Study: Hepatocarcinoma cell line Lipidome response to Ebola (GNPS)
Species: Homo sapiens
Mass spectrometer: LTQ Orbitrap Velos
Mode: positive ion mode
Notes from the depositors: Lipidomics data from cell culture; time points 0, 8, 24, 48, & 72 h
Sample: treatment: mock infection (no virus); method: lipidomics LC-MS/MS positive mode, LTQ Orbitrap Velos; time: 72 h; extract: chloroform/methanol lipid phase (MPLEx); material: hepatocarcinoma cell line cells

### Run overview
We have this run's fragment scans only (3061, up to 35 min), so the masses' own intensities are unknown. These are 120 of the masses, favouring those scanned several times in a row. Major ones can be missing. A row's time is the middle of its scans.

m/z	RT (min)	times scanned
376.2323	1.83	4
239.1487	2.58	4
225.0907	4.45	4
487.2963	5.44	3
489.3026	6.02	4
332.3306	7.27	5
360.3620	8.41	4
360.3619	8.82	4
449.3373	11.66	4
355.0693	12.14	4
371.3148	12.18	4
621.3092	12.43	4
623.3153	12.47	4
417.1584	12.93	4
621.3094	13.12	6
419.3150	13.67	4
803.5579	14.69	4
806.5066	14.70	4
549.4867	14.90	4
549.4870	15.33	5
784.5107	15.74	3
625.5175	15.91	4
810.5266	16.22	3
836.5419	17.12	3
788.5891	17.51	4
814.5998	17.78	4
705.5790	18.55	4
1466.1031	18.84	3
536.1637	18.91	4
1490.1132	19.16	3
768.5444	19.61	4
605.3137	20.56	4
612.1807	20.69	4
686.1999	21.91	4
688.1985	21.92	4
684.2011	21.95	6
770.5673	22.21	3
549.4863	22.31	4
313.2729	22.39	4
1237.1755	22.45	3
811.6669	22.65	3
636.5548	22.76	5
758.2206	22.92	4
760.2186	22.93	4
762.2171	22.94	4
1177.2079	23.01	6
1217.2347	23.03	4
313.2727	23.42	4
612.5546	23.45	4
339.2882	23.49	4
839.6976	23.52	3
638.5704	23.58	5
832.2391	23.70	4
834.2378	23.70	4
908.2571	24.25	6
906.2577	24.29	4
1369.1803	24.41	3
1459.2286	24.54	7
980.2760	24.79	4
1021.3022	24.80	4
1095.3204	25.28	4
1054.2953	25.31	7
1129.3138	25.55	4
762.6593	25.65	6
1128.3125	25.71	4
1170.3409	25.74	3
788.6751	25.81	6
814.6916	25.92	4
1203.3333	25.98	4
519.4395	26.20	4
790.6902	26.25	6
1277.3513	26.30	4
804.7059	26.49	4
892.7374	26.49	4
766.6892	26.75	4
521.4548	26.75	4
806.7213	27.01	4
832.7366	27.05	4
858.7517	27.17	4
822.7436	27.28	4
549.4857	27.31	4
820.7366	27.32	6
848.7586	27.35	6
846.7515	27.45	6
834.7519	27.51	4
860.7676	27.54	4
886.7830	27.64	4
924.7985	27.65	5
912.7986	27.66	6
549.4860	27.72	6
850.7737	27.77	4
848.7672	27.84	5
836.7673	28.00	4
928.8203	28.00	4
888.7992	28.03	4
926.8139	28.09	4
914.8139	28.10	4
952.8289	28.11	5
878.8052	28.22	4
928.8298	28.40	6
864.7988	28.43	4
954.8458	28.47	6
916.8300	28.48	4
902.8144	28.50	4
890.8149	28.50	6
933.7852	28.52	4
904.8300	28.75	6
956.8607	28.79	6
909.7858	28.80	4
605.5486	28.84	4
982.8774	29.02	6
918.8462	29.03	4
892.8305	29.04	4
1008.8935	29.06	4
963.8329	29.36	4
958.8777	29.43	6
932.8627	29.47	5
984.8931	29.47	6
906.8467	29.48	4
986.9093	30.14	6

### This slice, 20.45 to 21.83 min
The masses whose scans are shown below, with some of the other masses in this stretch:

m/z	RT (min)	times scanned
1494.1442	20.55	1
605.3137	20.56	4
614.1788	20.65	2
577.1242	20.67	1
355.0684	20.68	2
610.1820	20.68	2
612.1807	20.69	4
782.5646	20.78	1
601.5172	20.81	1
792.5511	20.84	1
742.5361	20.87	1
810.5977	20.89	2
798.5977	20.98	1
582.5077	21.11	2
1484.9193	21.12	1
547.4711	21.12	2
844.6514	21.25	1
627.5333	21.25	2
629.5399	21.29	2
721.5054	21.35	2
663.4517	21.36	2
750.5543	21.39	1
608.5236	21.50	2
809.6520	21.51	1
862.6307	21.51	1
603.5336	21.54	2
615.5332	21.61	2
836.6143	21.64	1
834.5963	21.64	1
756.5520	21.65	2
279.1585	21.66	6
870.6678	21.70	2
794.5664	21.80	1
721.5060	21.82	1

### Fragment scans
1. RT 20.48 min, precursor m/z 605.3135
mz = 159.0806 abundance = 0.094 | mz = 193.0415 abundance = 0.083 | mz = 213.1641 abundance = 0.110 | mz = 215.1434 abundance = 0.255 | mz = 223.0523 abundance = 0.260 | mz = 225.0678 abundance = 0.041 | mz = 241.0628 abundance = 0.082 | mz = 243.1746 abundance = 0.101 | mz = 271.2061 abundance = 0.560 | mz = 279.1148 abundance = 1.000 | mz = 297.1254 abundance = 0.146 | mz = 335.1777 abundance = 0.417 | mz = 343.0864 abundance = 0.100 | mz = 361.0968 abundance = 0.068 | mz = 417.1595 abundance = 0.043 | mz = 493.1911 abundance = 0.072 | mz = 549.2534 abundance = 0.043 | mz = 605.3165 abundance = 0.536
Level 2: Bis (2,4-di-tert-butylphenyl) pentaerythritol diphosphite | C33H50O6P2 | [M+H]+ | CC(C)(C)c1ccc(OP2OCC3(CO2)COP(Oc2ccc(C(C)(C)C)cc2C(C)(C)C)OC3)c(C(C)(C)C)c1.
Peak assignments: 605.3165: precursor; 335.1777: C19H28O3P+; 279.1148: C15H20O3P+; 271.2061: C19H27O+; 243.1746: C17H23O+; 223.0523: C11H12O3P+; 215.1434: C15H19O+; 213.1641: C16H21+; 159.0806: C11H11O+

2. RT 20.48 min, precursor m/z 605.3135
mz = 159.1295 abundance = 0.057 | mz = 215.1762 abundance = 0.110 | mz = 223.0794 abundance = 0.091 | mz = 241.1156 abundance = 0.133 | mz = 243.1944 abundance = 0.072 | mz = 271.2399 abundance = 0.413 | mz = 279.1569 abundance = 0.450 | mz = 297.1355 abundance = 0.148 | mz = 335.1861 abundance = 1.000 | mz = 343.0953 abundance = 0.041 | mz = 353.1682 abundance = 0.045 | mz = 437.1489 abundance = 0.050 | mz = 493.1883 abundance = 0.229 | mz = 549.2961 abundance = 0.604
Ion formula C33H51O6P2+; adduct and structure open. A better scan would help confirm this.

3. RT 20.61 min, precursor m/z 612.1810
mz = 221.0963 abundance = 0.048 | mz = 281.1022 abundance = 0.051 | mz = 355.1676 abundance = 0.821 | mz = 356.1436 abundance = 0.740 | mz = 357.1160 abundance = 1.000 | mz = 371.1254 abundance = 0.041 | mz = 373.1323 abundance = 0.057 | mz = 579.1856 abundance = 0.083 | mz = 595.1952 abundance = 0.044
Ranked ion formulas (unconfirmed): C29H30N3O12+, score 0.12. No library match.

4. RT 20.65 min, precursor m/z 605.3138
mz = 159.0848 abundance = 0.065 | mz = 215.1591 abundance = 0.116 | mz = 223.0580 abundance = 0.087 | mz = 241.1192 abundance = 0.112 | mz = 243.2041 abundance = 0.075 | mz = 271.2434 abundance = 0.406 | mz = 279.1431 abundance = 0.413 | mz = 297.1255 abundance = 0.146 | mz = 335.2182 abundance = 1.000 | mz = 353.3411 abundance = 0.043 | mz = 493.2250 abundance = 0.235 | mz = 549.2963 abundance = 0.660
Ion formula C33H51O6P2+; adduct and structure open. A better scan would help confirm this. Some main peaks are unassigned, so the spectrum may be mixed.

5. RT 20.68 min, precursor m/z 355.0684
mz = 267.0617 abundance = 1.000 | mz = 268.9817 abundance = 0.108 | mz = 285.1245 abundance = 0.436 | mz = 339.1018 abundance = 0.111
Likely siloxane background ion. A better scan would help confirm this.

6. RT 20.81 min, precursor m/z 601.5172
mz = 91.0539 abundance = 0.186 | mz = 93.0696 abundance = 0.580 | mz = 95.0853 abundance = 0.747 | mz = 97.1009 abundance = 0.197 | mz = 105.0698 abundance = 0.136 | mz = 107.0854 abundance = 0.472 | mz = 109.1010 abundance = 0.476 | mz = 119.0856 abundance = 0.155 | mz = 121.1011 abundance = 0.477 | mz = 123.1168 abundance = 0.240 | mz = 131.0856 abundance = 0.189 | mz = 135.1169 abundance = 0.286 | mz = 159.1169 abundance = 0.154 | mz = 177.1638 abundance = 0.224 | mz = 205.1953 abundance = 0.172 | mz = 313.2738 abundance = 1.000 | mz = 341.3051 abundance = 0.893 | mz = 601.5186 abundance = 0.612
Ion formula C39H69O4+; adduct and structure open. Likely class: Glycerolipids.
Peak assignments: 601.5186: precursor; 341.3051: C21H41O3+; 313.2738: C19H37O3+; 205.1953: C15H25+; 177.1638: C13H21+; 159.1169: C12H15+; 135.1169: C10H15+; 131.0856: C10H11+; 123.1168: C9H15+; 121.1011: C9H13+; 119.0856: C9H11+; 109.1010: C8H13+; 107.0854: C8H11+; 105.0698: C8H9+; 97.1009: C7H13+; 95.0853: C7H11+; 93.0696: C7H9+; 91.0539: C7H7+

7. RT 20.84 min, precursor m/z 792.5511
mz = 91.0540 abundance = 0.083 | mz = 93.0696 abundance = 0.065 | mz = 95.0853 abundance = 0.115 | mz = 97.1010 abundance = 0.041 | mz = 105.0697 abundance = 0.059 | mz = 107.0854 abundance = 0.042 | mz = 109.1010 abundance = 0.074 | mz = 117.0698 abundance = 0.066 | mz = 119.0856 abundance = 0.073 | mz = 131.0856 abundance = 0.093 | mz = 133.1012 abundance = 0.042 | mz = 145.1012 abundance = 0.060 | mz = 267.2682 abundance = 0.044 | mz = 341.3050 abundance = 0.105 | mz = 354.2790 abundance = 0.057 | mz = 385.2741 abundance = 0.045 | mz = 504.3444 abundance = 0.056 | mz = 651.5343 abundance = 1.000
Level 3: PE 40:6 | C45H78NO8P | [M+H]+.
Peak assignments: 651.5343: C43H71O4+; 504.3444: C26H51NO6P+; 385.2741: C25H37O3+; 354.2790: C24H36NO+; 341.3050: C21H41O3+; 267.2682: C18H35O+; 145.1012: C11H13+; 133.1012: C10H13+; 131.0856: C10H11+; 119.0856: C9H11+; 117.0698: C9H9+; 109.1010: C8H13+; 107.0854: C8H11+; 105.0697: C8H9+; 97.1010: C7H13+; 95.0853: C7H11+; 93.0696: C7H9+; 91.0540: C7H7+

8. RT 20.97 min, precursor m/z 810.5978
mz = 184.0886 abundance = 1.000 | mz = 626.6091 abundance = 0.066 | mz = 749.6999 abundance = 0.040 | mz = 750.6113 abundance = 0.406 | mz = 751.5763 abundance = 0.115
Ion C46H85NO8P+, likely [M+H]+ of C46H84NO8P; structure open. A better scan would help confirm this.
Peak assignments: 626.6091: C39H80NO4+

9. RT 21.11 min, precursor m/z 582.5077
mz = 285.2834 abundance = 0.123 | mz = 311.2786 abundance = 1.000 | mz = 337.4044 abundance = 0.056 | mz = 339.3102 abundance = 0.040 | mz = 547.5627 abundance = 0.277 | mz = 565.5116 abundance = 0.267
Ion formula C35H68NO5+; adduct and structure open. A better scan would help confirm this. Some main peaks are unassigned, so the spectrum may be mixed.

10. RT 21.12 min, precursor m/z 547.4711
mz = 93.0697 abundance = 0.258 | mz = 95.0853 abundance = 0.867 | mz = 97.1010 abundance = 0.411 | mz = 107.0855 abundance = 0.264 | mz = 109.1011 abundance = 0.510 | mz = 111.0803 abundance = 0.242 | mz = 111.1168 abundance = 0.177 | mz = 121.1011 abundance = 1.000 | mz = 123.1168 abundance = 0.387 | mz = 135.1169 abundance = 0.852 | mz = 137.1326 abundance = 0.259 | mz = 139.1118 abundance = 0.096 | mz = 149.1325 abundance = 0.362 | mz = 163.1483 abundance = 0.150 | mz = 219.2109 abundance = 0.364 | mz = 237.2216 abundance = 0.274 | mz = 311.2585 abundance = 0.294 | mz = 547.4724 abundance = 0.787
Ion formula C35H63O4+; adduct and structure open. Likely class: Glycerolipids.
Peak assignments: 547.4724: precursor; 311.2585: C19H35O3+; 237.2216: C16H29O+; 219.2109: C16H27+; 163.1483: C12H19+; 149.1325: C11H17+; 139.1118: C9H15O+; 137.1326: C10H17+; 135.1169: C10H15+; 123.1168: C9H15+; 121.1011: C9H13+; 111.1168: C8H15+; 111.0803: C7H11O+; 109.1011: C8H13+; 107.0855: C8H11+; 97.1010: C7H13+; 95.0853: C7H11+; 93.0697: C7H9+

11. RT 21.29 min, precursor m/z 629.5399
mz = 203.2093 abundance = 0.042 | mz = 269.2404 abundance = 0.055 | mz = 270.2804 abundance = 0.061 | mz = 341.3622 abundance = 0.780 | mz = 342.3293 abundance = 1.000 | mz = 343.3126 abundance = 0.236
Best ion formula, uncertain: C41H71O4+. What was isolated is the M+2 isotope of that ion.

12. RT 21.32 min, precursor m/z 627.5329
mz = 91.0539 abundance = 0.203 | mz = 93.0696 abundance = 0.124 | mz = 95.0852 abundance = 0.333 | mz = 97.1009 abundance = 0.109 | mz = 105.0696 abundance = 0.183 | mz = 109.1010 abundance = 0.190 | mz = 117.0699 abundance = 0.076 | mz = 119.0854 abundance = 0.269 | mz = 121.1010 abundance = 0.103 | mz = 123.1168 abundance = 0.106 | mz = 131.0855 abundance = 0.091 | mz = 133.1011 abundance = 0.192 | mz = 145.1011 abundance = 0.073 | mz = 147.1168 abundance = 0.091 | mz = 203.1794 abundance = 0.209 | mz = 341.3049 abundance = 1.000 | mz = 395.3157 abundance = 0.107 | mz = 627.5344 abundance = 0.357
Ion C41H71O4+, likely [M+H-H2O]+ of C41H72O5; structure open. Likely class: Glycerolipids.
Peak assignments: 627.5344: precursor; 395.3157: C24H43O4+; 341.3049: C21H41O3+; 203.1794: C15H23+; 147.1168: C11H15+; 145.1011: C11H13+; 133.1011: C10H13+; 131.0855: C10H11+; 123.1168: C9H15+; 121.1010: C9H13+; 119.0854: C9H11+; 117.0699: C9H9+; 109.1010: C8H13+; 105.0696: C8H9+; 97.1009: C7H13+; 95.0852: C7H11+; 93.0696: C7H9+; 91.0539: C7H7+

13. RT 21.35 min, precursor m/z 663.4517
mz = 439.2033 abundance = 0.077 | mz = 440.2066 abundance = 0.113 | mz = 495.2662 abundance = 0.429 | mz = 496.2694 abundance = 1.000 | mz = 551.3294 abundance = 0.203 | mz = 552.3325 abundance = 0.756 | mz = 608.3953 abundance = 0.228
Likely Tris(2,4-di-tert-butylphenyl)phosphate, CC(C)(C)c1ccc(OP(=O)(Oc2ccc(C(C)(C)C)cc2C(C)(C)C)Oc2ccc(C(C)(C)C)cc2C(C)(C)C)c(C(C)(C)C)c1 (C42H63O4P, [M+H]+).

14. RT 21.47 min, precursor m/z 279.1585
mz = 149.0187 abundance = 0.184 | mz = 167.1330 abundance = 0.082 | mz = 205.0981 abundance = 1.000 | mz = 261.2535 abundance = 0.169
Ion formula C16H23O4+; adduct and structure open. A better scan would help confirm this. Some main peaks are unassigned, so the spectrum may be mixed.

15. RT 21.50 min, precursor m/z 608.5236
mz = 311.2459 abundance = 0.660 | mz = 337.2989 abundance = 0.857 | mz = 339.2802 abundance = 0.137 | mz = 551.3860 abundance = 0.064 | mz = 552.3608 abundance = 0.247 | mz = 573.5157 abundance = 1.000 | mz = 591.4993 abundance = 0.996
Best ion formula, uncertain: C37H70NO5+.

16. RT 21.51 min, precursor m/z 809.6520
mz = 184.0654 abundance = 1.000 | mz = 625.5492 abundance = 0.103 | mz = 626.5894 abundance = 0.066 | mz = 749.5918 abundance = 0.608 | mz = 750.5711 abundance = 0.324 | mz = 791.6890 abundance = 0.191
Best ion formula, uncertain: C47H90N2O6P+. A better scan would help confirm this.

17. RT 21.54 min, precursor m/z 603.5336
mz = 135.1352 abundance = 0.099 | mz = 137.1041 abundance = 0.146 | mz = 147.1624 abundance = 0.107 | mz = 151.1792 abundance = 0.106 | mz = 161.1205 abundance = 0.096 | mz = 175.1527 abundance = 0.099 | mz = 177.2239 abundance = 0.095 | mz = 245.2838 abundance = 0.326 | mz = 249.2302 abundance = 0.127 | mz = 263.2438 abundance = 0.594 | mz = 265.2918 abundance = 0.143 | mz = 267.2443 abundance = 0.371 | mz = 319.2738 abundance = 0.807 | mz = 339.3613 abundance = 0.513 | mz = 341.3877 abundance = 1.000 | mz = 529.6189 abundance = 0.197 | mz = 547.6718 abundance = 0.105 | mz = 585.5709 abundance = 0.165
Best ion formula, uncertain: C39H71O4+. A better scan would help confirm this.

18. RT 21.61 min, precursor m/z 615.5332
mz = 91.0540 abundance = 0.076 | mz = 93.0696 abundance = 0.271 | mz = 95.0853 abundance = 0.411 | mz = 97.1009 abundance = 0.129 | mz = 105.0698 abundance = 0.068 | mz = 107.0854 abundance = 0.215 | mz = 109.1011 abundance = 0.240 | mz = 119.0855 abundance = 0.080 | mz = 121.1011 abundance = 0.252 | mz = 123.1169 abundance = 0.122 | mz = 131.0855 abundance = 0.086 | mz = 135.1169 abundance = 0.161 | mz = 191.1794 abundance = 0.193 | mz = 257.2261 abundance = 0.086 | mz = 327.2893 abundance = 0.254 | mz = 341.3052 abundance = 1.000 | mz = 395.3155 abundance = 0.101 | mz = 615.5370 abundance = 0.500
Best ion formula, uncertain: C40H71O4+. Likely class: Glycerolipids.
Peak assignments: 615.5370: precursor; 395.3155: C24H43O4+; 341.3052: C21H41O3+; 327.2893: C20H39O3+; 257.2261: C19H29+; 191.1794: C14H23+; 135.1169: C10H15+; 131.0855: C10H11+; 123.1169: C9H15+; 121.1011: C9H13+; 119.0855: C9H11+; 109.1011: C8H13+; 107.0854: C8H11+; 105.0698: C8H9+; 97.1009: C7H13+; 95.0853: C7H11+; 93.0696: C7H9+; 91.0540: C7H7+

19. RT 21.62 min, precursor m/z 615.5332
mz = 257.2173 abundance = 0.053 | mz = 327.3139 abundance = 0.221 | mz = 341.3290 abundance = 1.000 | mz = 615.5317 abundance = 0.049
Best ion formula, uncertain: C40H71O4+. A better scan would help confirm this. Some main peaks are unassigned, so the spectrum may be mixed.

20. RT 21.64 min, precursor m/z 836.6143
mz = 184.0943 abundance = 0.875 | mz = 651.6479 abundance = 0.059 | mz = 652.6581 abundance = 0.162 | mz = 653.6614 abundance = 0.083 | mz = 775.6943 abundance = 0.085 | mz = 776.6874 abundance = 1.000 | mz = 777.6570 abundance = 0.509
Best ion formula, uncertain: C48H87NO8P+. A better scan would help confirm this. Some main peaks are unassigned, so the spectrum may be mixed.

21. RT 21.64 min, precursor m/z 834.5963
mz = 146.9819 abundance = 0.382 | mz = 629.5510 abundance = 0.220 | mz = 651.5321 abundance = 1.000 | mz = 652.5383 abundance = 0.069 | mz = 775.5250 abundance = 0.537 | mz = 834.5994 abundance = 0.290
Best ion formula, uncertain: C46H86NNaO8P+.
Peak assignments: 834.5994: precursor; 775.5250: C43H77NaO8P+ (C3H9N lost); 629.5510: C41H73O4+; 146.9819: C2H5NaO4P+

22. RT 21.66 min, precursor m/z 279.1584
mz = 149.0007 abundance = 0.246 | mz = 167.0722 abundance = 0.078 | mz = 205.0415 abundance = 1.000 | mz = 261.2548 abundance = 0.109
Ion formula C16H23O4+; adduct and structure open. A better scan would help confirm this. Some main peaks are unassigned, so the spectrum may be mixed.

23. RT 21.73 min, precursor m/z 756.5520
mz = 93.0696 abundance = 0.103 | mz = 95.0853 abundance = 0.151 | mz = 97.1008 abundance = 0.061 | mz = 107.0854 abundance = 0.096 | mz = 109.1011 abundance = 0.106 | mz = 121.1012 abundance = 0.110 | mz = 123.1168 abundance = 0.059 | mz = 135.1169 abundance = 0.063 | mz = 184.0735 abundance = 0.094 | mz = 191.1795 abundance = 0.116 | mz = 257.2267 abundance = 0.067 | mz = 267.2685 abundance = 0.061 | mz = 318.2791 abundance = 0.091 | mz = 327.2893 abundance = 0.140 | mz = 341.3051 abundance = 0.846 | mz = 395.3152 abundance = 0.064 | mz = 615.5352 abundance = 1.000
Ion formula C42H79NO8P+; adduct and structure open.
Peak assignments: 615.5352: C40H71O4+; 395.3152: C24H43O4+; 341.3051: C21H41O3+; 327.2893: C20H39O3+; 318.2791: C21H36NO+; 267.2685: C18H35O+; 257.2267: C19H29+; 191.1795: C14H23+; 184.0735: C5H15NO4P+; 135.1169: C10H15+; 123.1168: C9H15+; 121.1012: C9H13+; 109.1011: C8H13+; 107.0854: C8H11+; 97.1008: C7H13+; 95.0853: C7H11+; 93.0696: C7H9+

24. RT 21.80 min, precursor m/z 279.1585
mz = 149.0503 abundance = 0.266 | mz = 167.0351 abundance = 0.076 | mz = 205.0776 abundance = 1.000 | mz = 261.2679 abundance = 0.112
Ion formula C16H23O4+; adduct and structure open. A better scan would help confirm this. Some main peaks are unassigned, so the spectrum may be mixed.

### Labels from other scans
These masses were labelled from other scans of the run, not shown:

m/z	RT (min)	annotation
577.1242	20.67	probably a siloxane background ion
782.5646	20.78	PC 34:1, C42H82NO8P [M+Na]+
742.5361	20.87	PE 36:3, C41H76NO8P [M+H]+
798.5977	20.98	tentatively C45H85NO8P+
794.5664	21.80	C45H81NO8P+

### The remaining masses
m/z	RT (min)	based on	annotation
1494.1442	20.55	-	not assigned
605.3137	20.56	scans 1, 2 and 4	putatively Bis (2,4-di-tert-butylphenyl) pentaerythritol diphosphite, C33H50O6P2 [M+H]+, usually a lab contaminant
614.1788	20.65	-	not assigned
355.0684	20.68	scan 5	probably a siloxane background ion
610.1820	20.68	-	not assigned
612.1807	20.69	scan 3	not assigned
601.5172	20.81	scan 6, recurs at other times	C39H69O4+ (perhaps background, or a peak's tail)
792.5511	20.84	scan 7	PE 40:6, C45H78NO8P [M+H]+
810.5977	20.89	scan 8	probably C46H84NO8P [M+H]+
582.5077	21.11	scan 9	probably C35H68NO5+ (the spectrum may be mixed)
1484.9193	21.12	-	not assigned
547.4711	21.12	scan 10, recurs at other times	C35H63O4+ (perhaps background, or a peak's tail)
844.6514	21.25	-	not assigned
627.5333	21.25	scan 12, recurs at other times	probably C41H72O5 [M+H-H2O]+ (perhaps background, or a peak's tail)
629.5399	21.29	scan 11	perhaps an isotope peak of C41H71O4+
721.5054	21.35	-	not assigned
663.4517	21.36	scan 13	likely Tris(2,4-di-tert-butylphenyl)phosphate, C42H63O4P [M+H]+, usually a lab contaminant
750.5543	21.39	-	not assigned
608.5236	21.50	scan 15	tentatively C37H70NO5+
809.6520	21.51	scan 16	tentatively C47H90N2O6P+
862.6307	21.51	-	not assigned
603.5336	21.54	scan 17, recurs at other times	tentatively C39H71O4+ (perhaps background, or a peak's tail)
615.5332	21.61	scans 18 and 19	tentatively C40H71O4+
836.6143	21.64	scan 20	tentatively C48H87NO8P+ (the spectrum may be mixed)
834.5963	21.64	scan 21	tentatively C46H86NNaO8P+
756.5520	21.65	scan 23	C42H79NO8P+
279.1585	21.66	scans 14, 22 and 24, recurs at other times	probably C16H23O4+ (the spectrum may be mixed) (perhaps background, or a peak's tail)
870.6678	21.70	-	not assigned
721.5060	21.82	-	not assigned